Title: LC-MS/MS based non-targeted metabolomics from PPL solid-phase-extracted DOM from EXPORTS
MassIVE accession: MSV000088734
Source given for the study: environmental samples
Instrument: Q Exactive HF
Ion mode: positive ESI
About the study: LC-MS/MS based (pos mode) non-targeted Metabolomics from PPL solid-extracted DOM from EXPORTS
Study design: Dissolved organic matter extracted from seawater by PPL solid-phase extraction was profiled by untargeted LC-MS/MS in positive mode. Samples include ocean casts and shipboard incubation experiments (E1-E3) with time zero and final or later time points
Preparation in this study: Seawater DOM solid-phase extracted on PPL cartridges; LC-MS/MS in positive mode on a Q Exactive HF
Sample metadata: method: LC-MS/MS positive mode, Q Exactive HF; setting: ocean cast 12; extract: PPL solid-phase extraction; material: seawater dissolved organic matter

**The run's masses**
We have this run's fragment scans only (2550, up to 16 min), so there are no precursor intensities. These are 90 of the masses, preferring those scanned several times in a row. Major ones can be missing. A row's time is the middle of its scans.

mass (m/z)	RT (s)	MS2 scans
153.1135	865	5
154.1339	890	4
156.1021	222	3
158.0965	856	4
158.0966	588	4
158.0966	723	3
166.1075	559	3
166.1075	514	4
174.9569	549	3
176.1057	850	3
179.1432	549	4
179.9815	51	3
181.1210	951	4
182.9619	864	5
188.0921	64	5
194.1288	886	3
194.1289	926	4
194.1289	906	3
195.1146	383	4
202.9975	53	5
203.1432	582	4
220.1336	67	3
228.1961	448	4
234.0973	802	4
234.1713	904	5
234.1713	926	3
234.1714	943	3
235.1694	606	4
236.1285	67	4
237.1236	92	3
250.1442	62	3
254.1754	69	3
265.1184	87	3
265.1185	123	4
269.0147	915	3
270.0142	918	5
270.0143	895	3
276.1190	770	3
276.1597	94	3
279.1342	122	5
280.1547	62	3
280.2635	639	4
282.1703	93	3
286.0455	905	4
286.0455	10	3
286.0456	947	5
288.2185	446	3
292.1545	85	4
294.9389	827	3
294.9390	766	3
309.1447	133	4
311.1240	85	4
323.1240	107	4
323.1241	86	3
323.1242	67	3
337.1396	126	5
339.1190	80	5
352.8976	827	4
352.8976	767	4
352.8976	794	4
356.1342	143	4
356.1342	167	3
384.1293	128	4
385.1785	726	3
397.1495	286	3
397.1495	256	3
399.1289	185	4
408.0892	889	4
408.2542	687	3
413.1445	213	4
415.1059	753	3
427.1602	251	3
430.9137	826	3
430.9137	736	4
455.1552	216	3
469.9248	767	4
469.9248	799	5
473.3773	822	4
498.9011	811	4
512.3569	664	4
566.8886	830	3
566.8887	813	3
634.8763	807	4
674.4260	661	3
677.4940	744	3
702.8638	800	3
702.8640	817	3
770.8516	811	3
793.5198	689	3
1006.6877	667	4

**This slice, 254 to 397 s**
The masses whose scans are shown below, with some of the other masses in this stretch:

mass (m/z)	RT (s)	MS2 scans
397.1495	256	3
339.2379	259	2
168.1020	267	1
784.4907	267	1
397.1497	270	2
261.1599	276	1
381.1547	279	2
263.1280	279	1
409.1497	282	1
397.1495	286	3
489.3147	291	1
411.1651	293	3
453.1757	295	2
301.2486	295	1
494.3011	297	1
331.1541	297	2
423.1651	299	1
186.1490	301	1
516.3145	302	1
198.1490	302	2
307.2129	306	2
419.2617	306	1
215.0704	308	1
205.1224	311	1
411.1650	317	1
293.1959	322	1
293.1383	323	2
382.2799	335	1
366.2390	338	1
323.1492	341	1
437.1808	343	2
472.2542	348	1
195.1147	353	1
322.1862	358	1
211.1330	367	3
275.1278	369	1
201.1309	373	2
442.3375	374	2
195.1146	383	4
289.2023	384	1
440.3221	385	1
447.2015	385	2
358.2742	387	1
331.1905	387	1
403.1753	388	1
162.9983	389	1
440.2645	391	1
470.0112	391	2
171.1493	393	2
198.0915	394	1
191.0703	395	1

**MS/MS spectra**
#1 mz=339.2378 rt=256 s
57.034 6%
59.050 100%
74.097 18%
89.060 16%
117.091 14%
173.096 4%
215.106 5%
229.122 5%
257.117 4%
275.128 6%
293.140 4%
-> Ion C16H35O7+, likely [M+H]+ of C16H34O7; structure open. (p = 0.93). Class: Organooxygen compounds.
Fragment ions:
173.096: C12H13O+
117.091: C6H13O2+
89.060: C4H9O2+
59.050: C3H7O+
57.034: C3H5O+

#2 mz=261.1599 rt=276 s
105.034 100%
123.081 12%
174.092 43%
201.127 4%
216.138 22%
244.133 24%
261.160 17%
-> The ion is C15H21N2O2+. (p = 0.99).
Fragment ions:
261.160: C15H21N2O2+ precursor
244.133: C15H18NO2+
216.138: C14H18NO+
201.127: C14H17O+
174.092: C11H12NO+
123.081: C8H11O+
105.034: C7H5O+

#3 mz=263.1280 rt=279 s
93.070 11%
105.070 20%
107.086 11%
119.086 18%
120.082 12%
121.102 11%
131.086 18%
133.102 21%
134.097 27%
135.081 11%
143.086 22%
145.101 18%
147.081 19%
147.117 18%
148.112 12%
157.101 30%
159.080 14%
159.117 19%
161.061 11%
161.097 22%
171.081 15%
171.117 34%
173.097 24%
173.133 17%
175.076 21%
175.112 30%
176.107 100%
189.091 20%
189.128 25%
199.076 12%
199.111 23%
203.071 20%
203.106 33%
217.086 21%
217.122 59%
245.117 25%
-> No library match. No confident formula. Losses from the precursor: H2O to 245.117, CH2O2 to 217.122, CH2O2 + H2O to 199.111, C2H2O3 to 189.128. By mass alone: 173.133 C13H17+, 171.117 C13H15+, 159.117 C12H15+, 157.101 C12H13+, 147.117 C11H15+, 145.101 C11H13+, 143.086 C11H11+, 135.081 C9H11O+, 134.097 C9H12N+, 133.102 C10H13+, 131.086 C10H11+, 121.102 C9H13+, 119.086 C9H11+, 107.086 C8H11+, 105.070 C8H9+, 93.070 C7H9+.

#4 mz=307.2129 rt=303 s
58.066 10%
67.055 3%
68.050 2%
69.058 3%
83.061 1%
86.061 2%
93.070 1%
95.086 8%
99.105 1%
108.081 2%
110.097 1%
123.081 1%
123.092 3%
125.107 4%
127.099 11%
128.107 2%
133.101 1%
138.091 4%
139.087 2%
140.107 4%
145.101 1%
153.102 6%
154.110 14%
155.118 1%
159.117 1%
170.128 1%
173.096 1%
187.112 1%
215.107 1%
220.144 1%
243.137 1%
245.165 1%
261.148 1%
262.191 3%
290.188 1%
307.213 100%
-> Precursor ion composition C16H27N4O2+; no structure assigned.
Fragment ions:
307.213: C16H27N4O2+ precursor
290.188: C16H24N3O2+
262.191: C15H24N3O+
245.165: C15H21N2O+
187.112: C13H15O+
173.096: C12H13O+
170.128: C8H16N3O+
159.117: C12H15+
155.118: C8H15N2O+
153.102: C8H13N2O+
145.101: C11H13+
140.107: C8H14NO+
139.087: C7H11N2O+
138.091: C8H12NO+
133.101: C10H13+
128.107: C7H14NO+
125.107: C7H13N2+
123.092: C7H11N2+
123.081: C8H11O+
110.097: C7H12N+
108.081: C7H10N+
95.086: C7H11+
93.070: C7H9+
86.061: C4H8NO+
83.061: C4H7N2+
68.050: C4H6N+
67.055: C5H7+
58.066: C3H8N+

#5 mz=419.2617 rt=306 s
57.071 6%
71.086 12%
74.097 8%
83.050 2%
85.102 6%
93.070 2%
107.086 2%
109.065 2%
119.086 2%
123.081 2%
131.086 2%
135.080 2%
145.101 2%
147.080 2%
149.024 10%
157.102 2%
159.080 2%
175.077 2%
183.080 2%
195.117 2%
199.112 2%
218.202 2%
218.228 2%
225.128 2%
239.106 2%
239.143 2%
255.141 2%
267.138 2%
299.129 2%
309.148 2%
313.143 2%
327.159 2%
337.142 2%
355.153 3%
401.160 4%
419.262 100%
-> Ion C19H40NaO8+, likely [M+Na]+ of C19H40O8; structure open. This ion alone may not settle the call. (p = 0.79).
Fragment ions:
419.262: C19H40NaO8+ precursor
199.112: C14H15O+
195.117: C15H15+
175.077: C11H11O2+
159.080: C11H11O+
157.102: C12H13+
147.080: C10H11O+
145.101: C11H13+
135.080: C9H11O+
131.086: C10H11+
123.081: C8H11O+
119.086: C9H11+
109.065: C7H9O+
107.086: C8H11+
93.070: C7H9+
85.102: C6H13+
83.050: C5H7O+
71.086: C5H11+
57.071: C4H9+

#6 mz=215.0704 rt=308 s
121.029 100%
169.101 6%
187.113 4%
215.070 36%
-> Ion C13H11O3+, likely [M+H]+ of C13H10O3; structure open. (p = 0.95).
Chance of each structure for C13H10O3 [M+H]+:
Phenyl salicylate, O=C(Oc1ccccc1)c1ccccc1O 15%
4,4'-Dihydroxybenzophenone, O=C(c1ccc(O)cc1)c1ccc(O)cc1 5%
none of these 80%
Fragment ions:
215.070: C13H11O3+ precursor
121.029: C7H5O2+

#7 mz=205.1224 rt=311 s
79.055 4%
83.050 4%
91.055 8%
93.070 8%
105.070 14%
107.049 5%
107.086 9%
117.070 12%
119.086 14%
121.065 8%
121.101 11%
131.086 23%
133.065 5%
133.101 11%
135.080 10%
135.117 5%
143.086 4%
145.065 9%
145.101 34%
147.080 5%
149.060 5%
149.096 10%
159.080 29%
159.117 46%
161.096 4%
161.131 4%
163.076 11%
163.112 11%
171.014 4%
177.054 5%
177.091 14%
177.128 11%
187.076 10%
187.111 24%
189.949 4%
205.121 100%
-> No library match. No confident formula. Losses from the precursor: H2O to 187.111, CH2O2 to 159.117, C2H6O to 159.080, C2H4O2 to 145.101. By mass alone: 163.112 C11H15O+, 159.117 C12H15+, 149.096 C10H13O+, 145.101 C11H13+, 143.086 C11H11+, 135.117 C10H15+, 135.080 C9H11O+, 133.101 C10H13+, 133.065 C9H9O+, 131.086 C10H11+, 121.101 C9H13+, 121.065 C8H9O+, 119.086 C9H11+, 117.070 C9H9+, 107.086 C8H11+, 107.049 C7H7O+, 105.070 C8H9+, 93.070 C7H9+, 91.055 C7H7+, 83.050 C5H7O+, 79.055 C6H7+.

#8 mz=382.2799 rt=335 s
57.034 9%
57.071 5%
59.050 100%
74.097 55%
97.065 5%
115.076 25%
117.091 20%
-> The ion is C18H40NO7+. (p = 0.97). Class: Organooxygen compounds.
Fragment ions:
117.091: C6H13O2+
115.076: C6H11O2+
97.065: C6H9O+
59.050: C3H7O+
57.071: C4H9+
57.034: C3H5O+

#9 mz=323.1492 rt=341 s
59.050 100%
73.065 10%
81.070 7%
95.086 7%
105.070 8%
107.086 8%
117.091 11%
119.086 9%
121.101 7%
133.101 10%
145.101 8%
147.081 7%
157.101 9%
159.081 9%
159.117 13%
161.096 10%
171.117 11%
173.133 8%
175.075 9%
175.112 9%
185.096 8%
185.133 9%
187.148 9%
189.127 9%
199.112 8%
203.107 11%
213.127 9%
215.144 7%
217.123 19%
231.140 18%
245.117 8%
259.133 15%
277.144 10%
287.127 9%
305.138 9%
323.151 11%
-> Ion C17H23O6+, likely [M+H]+ of C17H22O6; structure open. (p = 0.87).
Fragment ions:
323.151: C17H23O6+ precursor
277.144: C16H21O4+
245.117: C15H17O3+
231.140: C15H19O2+
217.123: C14H17O2+
215.144: C15H19O+
213.127: C15H17O+
203.107: C13H15O2+
199.112: C14H15O+
189.127: C13H17O+
187.148: C14H19+
185.133: C14H17+
185.096: C13H13O+
175.112: C12H15O+
175.075: C11H11O2+
173.133: C13H17+
171.117: C13H15+
159.117: C12H15+
159.081: C11H11O+
157.101: C12H13+
147.081: C10H11O+
145.101: C11H13+
133.101: C10H13+
121.101: C9H13+
119.086: C9H11+
117.091: C6H13O2+
107.086: C8H11+
105.070: C8H9+
95.086: C7H11+
81.070: C6H9+
73.065: C4H9O+
59.050: C3H7O+

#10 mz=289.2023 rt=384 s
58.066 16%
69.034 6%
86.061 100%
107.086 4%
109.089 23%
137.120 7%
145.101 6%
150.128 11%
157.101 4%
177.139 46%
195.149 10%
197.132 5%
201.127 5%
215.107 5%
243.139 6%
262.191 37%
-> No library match. Tentative formulas, best first: C16H25N4O+, score 0.49. Losses from the precursor: HCN to 262.191. By mass alone: 150.128 C10H16N+, 86.061 C4H8NO+, 69.034 C4H5O+, 58.066 C3H8N+.

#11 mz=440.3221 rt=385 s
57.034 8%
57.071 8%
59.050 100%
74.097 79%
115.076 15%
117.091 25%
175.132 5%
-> Tentative composition C21H46NO8+. (p = 0.61).
Fragment ions:
175.132: C9H19O3+
117.091: C6H13O2+
115.076: C6H11O2+
59.050: C3H7O+
57.071: C4H9+
57.034: C3H5O+

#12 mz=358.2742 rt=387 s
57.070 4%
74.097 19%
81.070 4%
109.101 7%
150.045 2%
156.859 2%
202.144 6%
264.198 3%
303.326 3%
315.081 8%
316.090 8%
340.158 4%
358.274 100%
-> The ion is C23H36NO2+. A better scan would help confirm this. (p = 0.95).
Fragment ions:
358.274: C23H36NO2+ precursor
264.198: C16H26NO2+
109.101: C8H13+
81.070: C6H9+
74.097: C4H12N+
57.070: C4H9+

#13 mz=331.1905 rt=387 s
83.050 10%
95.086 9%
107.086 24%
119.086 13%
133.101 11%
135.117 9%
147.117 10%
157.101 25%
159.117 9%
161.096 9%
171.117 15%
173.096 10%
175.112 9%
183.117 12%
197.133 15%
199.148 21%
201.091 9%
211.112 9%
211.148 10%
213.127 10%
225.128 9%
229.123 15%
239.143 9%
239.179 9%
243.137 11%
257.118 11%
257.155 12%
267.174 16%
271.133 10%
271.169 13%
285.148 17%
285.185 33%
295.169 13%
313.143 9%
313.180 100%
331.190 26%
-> The ion is C20H27O4+. (p = 1.00).
Fragment ions:
331.190: C20H27O4+ precursor
285.185: C19H25O2+
271.169: C18H23O2+
271.133: C17H19O3+
257.155: C17H21O2+
257.118: C16H17O3+
229.123: C15H17O2+
225.128: C16H17O+
213.127: C15H17O+
211.148: C16H19+
211.112: C15H15O+
201.091: C13H13O2+
199.148: C15H19+
197.133: C15H17+
183.117: C14H15+
175.112: C12H15O+
173.096: C12H13O+
171.117: C13H15+
161.096: C11H13O+
159.117: C12H15+
157.101: C12H13+
147.117: C11H15+
135.117: C10H15+
133.101: C10H13+
119.086: C9H11+
107.086: C8H11+
95.086: C7H11+
83.050: C5H7O+

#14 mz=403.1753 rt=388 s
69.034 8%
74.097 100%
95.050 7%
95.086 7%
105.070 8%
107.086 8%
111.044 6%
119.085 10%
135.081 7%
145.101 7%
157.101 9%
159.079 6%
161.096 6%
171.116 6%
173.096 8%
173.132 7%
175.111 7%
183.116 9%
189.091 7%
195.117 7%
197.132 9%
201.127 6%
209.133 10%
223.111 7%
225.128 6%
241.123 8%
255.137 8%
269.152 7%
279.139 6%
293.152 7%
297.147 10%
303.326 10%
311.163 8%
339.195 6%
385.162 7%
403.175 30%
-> Tentative composition C22H27O7+. Some main peaks are unassigned, so the spectrum may be mixed.

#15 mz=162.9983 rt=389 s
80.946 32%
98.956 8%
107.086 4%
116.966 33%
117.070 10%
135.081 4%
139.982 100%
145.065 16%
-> Reads as inorganic or metal-containing ion. (p = 0.80)

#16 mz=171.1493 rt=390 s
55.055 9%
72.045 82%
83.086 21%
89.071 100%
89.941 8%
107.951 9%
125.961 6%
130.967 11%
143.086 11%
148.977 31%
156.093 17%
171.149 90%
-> Tentatively 3-Cyclohexyl-1,1-dimethylurea, CN(C)C(=O)NC1CCCCC1 (C9H18N2O, [M+H]+). (p = 0.55).
Chance of each structure for C9H18N2O [M+H]+:
3-Cyclohexyl-1,1-dimethylurea, CN(C)C(=O)NC1CCCCC1 55%
none of these 45%
Fragment ions:
171.149: C9H19N2O+ precursor
89.071: C3H9N2O+
83.086: C6H11+
72.045: C3H6NO+
55.055: C4H7+

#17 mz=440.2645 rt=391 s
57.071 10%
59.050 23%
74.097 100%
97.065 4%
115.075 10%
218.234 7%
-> The ion is best explained as C23H38NO7+.
Fragment ions:
115.075: C6H11O2+
97.065: C6H9O+
59.050: C3H7O+
57.071: C4H9+

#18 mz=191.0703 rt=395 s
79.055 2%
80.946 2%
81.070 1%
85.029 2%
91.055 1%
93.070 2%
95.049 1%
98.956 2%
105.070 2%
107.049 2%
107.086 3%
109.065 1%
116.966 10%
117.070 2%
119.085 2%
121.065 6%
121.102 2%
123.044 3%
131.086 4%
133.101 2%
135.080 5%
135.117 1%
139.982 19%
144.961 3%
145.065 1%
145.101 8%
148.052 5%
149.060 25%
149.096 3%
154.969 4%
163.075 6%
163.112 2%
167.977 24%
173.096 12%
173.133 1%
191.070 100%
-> Tentative composition C11H11O3+. The call may need more than this one scan.

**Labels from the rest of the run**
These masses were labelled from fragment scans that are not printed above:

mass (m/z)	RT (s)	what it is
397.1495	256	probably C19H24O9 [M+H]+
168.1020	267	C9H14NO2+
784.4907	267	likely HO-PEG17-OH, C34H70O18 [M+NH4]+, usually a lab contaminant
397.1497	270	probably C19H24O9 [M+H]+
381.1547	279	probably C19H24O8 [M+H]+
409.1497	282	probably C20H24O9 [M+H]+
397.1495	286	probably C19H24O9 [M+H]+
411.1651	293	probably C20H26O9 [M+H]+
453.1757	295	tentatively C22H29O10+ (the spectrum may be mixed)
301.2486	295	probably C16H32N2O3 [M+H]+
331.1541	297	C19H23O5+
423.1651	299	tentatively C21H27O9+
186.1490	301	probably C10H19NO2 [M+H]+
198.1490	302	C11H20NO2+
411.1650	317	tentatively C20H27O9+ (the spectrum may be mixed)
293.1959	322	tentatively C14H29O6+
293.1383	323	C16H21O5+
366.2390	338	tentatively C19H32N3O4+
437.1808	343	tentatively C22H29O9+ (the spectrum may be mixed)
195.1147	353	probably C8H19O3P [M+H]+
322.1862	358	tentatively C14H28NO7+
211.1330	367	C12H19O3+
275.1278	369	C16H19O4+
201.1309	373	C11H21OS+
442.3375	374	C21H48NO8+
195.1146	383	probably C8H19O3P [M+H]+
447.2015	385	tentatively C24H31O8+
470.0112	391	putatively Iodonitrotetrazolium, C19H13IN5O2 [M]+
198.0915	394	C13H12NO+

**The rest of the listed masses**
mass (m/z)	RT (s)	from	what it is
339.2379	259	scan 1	probably C16H34O7 [M+H]+
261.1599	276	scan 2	C15H21N2O2+
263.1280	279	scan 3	unassigned
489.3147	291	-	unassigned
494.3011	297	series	probably a PEG-type polymer or detergent, in a series with steps of C2H4O
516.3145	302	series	probably a PEG-type polymer or detergent, in a series with steps of C2H4O
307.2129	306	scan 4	C16H27N4O2+
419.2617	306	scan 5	probably C19H40O8 [M+Na]+
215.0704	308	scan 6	probably C13H10O3 [M+H]+
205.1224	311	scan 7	unassigned
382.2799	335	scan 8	C18H40NO7+
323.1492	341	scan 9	probably C17H22O6 [M+H]+
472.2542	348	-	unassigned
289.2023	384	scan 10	unassigned
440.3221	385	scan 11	tentatively C21H46NO8+
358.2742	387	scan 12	probably C23H36NO2+
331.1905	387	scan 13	C20H27O4+
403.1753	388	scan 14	tentatively C22H27O7+ (the spectrum may be mixed)
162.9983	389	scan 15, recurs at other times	probably an inorganic or metal-containing ion (perhaps background, or a peak's tail)
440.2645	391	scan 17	C23H38NO7+
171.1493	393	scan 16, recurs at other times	tentatively 3-Cyclohexyl-1,1-dimethylurea, C9H18N2O [M+H]+ (perhaps background, or a peak's tail)
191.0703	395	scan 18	tentatively C11H11O3+